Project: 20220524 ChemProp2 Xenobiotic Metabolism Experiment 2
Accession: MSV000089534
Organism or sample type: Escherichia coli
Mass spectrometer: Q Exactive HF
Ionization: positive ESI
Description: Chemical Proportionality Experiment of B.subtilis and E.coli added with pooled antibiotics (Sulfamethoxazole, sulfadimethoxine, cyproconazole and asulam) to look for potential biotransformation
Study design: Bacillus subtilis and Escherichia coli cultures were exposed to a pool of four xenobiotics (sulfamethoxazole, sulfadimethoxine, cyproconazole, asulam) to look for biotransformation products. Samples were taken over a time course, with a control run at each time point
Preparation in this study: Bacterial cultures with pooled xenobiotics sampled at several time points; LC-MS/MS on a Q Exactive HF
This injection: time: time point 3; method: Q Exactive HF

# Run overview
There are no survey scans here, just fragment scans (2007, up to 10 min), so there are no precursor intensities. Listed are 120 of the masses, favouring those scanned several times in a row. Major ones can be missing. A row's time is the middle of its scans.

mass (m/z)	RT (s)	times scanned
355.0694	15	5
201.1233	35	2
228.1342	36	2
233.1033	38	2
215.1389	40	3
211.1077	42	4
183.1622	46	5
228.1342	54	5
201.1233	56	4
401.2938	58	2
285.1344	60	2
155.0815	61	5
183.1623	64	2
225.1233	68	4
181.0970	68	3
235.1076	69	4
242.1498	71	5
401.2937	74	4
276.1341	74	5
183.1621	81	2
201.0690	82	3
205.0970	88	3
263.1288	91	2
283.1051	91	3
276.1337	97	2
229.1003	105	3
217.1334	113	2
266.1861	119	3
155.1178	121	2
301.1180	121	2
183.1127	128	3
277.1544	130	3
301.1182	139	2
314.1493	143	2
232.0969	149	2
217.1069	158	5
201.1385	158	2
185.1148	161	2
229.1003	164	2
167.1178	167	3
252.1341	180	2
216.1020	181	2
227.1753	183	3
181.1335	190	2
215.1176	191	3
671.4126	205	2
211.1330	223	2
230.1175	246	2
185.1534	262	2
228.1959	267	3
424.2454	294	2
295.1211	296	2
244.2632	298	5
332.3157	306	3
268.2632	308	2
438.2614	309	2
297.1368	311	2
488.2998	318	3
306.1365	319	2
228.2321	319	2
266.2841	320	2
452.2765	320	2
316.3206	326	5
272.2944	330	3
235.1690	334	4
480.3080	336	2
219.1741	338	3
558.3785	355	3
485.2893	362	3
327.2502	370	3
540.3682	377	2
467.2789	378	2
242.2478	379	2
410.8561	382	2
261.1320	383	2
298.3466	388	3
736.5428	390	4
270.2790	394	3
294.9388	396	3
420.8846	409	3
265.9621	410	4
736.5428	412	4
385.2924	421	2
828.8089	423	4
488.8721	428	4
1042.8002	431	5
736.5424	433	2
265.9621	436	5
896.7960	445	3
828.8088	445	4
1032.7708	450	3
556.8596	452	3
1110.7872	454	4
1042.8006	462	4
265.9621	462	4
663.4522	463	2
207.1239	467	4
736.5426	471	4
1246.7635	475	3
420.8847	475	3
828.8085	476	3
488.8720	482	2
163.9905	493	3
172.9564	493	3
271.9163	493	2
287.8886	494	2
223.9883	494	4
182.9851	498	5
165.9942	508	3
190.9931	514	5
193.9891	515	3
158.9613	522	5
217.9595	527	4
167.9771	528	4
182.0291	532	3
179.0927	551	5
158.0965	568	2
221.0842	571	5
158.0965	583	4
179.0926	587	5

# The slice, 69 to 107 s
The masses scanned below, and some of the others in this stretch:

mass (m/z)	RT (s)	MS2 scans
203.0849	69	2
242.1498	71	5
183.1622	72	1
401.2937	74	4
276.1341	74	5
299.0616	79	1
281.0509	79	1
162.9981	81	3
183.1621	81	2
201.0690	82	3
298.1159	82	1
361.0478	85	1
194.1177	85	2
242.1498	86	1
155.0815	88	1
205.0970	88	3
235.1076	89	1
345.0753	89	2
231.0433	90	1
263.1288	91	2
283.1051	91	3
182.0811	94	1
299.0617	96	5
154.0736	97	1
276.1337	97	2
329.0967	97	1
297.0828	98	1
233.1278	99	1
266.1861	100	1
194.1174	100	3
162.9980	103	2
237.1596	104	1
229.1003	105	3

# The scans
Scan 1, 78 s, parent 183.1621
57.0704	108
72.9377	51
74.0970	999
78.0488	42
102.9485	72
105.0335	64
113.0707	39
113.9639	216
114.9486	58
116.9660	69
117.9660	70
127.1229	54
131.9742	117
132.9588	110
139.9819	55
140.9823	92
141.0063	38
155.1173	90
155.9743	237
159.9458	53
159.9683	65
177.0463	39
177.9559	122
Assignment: Small ions: 127.1229 C7H15N2+, 74.0970 C4H12N+. No confident formula. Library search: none.

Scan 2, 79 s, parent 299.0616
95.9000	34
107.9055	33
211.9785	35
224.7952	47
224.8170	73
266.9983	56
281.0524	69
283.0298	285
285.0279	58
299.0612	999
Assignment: Likely metal adduct ion. This scan alone may not settle the call.

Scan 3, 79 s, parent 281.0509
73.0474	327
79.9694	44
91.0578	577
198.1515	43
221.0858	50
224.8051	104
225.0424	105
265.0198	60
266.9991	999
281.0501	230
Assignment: Likely siloxane background ion.

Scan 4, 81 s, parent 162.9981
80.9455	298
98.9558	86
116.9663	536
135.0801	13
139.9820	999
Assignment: Likely inorganic or metal-containing ion.

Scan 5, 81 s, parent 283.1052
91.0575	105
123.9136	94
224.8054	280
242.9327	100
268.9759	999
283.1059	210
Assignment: Ion formula C14H16N2NaO3+; adduct and structure open. Another ion of the same compound would help confirm this. Much of the strong signal is not assigned to this ion.

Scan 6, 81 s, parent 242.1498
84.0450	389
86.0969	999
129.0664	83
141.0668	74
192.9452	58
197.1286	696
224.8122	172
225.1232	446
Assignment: Tentatively CC(C)CC1NC(=O)C(CCC(N)=O)NC1=O or a related isomer (C11H19N3O3, [M+H]+).
Annotated peaks:
- 225.1232 C11H17N2O3+ (NH3 lost)
- 197.1286 C10H17N2O2+ (CH3NO lost)
- 141.0668 C6H9N2O2+ (C5H11NO lost)
- 129.0664 C5H9N2O2+ (C6H11NO lost)
- 86.0969 C5H12N+ (C6H8N2O3 lost)
- 84.0450 C4H6NO+ (C7H14N2O2 lost)

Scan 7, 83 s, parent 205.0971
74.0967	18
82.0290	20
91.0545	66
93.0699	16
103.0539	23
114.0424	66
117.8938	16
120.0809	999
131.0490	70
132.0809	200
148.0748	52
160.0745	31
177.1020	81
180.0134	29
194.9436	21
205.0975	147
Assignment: Tentatively O=C1CNC(=O)C(Cc2ccccc2)N1 or a related isomer (C11H12N2O2, [M+H]+). Class: Carboxylic acids and derivatives.
Annotated peaks:
- 205.0975 C11H13N2O2+ precursor
- 177.1020 C10H13N2O+ (CO lost)
- 148.0748 C9H10NO+ (C2H3NO lost)
- 132.0809 C9H10N+ (C2H3NO2 lost)
- 131.0490 C9H7O+ (C2H6N2O lost)
- 120.0809 C8H10N+ (C3H3NO2 lost)
- 91.0545 C7H7+ (C4H6N2O2 lost)

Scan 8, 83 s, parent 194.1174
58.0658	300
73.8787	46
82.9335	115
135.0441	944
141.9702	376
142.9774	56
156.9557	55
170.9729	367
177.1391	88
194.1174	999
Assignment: Likely formula C11H15NO2 ([M+H]+, ion C11H16NO2+). This scan alone may not settle the call.
Annotated peaks:
- 194.1174 C11H16NO2+ precursor
- 135.0441 C8H7O2+ (C3H9N lost)
- 58.0658 C3H8N+ (C8H8O2 lost)
Chance of each structure for C11H15NO2 [M+H]+:
- 0.14 3,4-Methylenedioxy-N-methylamphetamine (MDMA), CNC(C)Cc1ccc2c(c1)OCO2
- 0.86 other

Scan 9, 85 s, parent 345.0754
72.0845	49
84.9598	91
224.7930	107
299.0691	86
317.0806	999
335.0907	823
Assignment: Ion formula probably C21H13O5+.
Annotated peaks:
- 317.0806 C20H13O4+ (CO lost)

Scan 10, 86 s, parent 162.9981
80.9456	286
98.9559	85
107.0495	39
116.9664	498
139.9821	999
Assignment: Likely inorganic or metal-containing ion.

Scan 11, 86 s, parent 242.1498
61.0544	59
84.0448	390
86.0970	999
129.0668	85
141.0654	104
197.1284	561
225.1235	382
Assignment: Tentatively CC(C)CC1NC(=O)C(CCC(N)=O)NC1=O or a related isomer (C11H19N3O3, [M+H]+). Class: Carboxylic acids and derivatives.
Annotated peaks:
- 225.1235 C11H17N2O3+ (NH3 lost)
- 197.1284 C10H17N2O2+ (CH3NO lost)
- 141.0654 C6H9N2O2+ (C5H11NO lost)
- 129.0668 C5H9N2O2+ (C6H11NO lost)
- 86.0970 C5H12N+ (C6H8N2O3 lost)
- 84.0448 C4H6NO+ (C7H14N2O2 lost)

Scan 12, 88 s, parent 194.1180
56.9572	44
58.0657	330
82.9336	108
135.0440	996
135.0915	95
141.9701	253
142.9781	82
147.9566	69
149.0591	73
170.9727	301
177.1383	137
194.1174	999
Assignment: Likely formula C11H15NO2 ([M+H]+, ion C11H16NO2+). This scan alone may not settle the call.
Annotated peaks:
- 194.1174 C11H16NO2+ precursor
- 149.0591 C9H9O2+ (C2H7N lost)
- 135.0440 C8H7O2+ (C3H9N lost)
- 58.0657 C3H8N+ (C8H8O2 lost)

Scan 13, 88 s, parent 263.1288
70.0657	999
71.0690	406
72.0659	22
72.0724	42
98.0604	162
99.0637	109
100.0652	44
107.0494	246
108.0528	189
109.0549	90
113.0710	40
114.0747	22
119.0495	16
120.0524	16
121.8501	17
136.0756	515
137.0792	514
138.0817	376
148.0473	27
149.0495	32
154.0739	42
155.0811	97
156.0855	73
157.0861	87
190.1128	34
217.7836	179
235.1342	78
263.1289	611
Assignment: Small ions: 157.0861 C8H13O3+, 107.0494 C7H7O+, 98.0604 C5H8NO+, 70.0657 C4H8N+. Possible markers: 70.0657 (proline immonium). No confident formula. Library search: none.

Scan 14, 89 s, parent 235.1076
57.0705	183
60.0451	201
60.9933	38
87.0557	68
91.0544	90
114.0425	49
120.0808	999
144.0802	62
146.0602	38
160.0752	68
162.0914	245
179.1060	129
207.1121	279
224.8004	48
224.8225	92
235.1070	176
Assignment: Tentatively CYCLO(-PHE-SER), O=C1NC(Cc2ccccc2)C(=O)NC1CO or a related isomer (C12H14N2O3, [M+H]+). Class: Carboxylic acids and derivatives.
Annotated peaks:
- 235.1070 C12H15N2O3+ precursor
- 207.1121 C11H15N2O2+ (CO lost)
- 179.1060 C11H15O2+ (CN2O lost)
- 162.0914 C10H12NO+ (C2H3NO2 lost)
- 160.0752 C10H10NO+ (C2H5NO2 lost)
- 144.0802 C10H10N+ (C2H5NO3 lost)
- 120.0808 C8H10N+ (C4H5NO3 lost)
- 91.0544 C7H7+ (C5H8N2O3 lost)
- 87.0557 C3H7N2O+ (C9H8O2 lost)
- 60.0451 C2H6NO+ (C10H9NO2 lost)
- 57.0705 C4H9+ (C8H6N2O3 lost)

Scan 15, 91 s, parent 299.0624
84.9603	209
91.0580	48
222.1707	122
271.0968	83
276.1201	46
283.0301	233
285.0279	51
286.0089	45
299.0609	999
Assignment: Likely metal adduct ion. This scan alone may not settle the call.

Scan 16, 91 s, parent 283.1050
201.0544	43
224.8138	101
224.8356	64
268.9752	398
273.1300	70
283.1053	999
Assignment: Ion formula C14H16N2NaO3+; adduct and structure open. Another ion of the same compound would help confirm this.

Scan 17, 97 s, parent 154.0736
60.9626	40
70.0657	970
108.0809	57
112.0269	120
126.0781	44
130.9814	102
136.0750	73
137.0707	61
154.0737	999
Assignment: Losses from the precursor: C3H6 to 112.0269. Small ions: 137.0707 C7H9N2O+, 108.0809 C7H10N+. No confident formula. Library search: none.

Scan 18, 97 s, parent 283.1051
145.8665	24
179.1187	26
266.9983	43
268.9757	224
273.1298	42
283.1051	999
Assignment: Ion formula C14H16N2NaO3+; adduct and structure open. Another ion of the same compound would help confirm this.

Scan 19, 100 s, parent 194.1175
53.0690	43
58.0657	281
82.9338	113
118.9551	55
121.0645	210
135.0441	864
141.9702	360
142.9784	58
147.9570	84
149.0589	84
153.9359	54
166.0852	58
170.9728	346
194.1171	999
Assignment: Ion formula C11H16NO2+; adduct and structure open. This scan alone may not settle the call.
Annotated peaks:
- 194.1171 C11H16NO2+ precursor
- 149.0589 C9H9O2+ (C2H7N lost)
- 135.0441 C8H7O2+ (C3H9N lost)
- 121.0645 C8H9O+ (C3H7NO lost)
- 58.0657 C3H8N+ (C8H8O2 lost)

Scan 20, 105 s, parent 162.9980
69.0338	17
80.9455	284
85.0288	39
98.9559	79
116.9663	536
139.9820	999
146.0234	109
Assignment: Likely inorganic or metal-containing ion.

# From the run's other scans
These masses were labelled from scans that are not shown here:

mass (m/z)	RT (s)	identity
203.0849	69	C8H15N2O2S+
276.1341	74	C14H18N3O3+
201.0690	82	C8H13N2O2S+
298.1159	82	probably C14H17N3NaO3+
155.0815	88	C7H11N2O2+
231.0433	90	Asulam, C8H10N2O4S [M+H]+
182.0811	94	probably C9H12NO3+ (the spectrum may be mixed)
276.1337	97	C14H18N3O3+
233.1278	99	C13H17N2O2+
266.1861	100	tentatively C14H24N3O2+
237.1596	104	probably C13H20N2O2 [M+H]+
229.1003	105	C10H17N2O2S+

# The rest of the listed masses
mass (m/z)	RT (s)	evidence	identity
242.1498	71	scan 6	tentatively CC(C)CC1NC(=O)C(CCC(N)=O)NC1=O or an isomer, C11H19N3O3 [M+H]+
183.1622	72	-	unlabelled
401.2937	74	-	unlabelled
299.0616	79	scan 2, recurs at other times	probably a metal adduct ion (perhaps background, or a peak's tail)
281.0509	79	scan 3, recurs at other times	probably a siloxane background ion (perhaps background, or a peak's tail)
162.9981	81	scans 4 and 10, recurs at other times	probably an inorganic or metal-containing ion (perhaps background, or a peak's tail)
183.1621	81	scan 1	unlabelled
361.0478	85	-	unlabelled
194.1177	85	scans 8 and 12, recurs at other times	probably C11H15NO2 [M+H]+ (perhaps background, or a peak's tail)
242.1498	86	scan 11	tentatively CC(C)CC1NC(=O)C(CCC(N)=O)NC1=O or an isomer, C11H19N3O3 [M+H]+
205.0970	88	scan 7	tentatively O=C1CNC(=O)C(Cc2ccccc2)N1 or an isomer, C11H12N2O2 [M+H]+
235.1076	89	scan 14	tentatively CYCLO(-PHE-SER) or an isomer, C12H14N2O3 [M+H]+
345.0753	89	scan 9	tentatively C21H13O5+
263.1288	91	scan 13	unlabelled
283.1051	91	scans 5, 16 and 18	probably C14H16N2NaO3+ (the spectrum may be mixed)
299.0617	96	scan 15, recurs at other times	probably a metal adduct ion (perhaps background, or a peak's tail)
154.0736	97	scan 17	unlabelled
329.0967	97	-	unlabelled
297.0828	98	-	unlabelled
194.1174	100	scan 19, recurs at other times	probably C11H16NO2+ (perhaps background, or a peak's tail)
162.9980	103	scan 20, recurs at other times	probably an inorganic or metal-containing ion (perhaps background, or a peak's tail)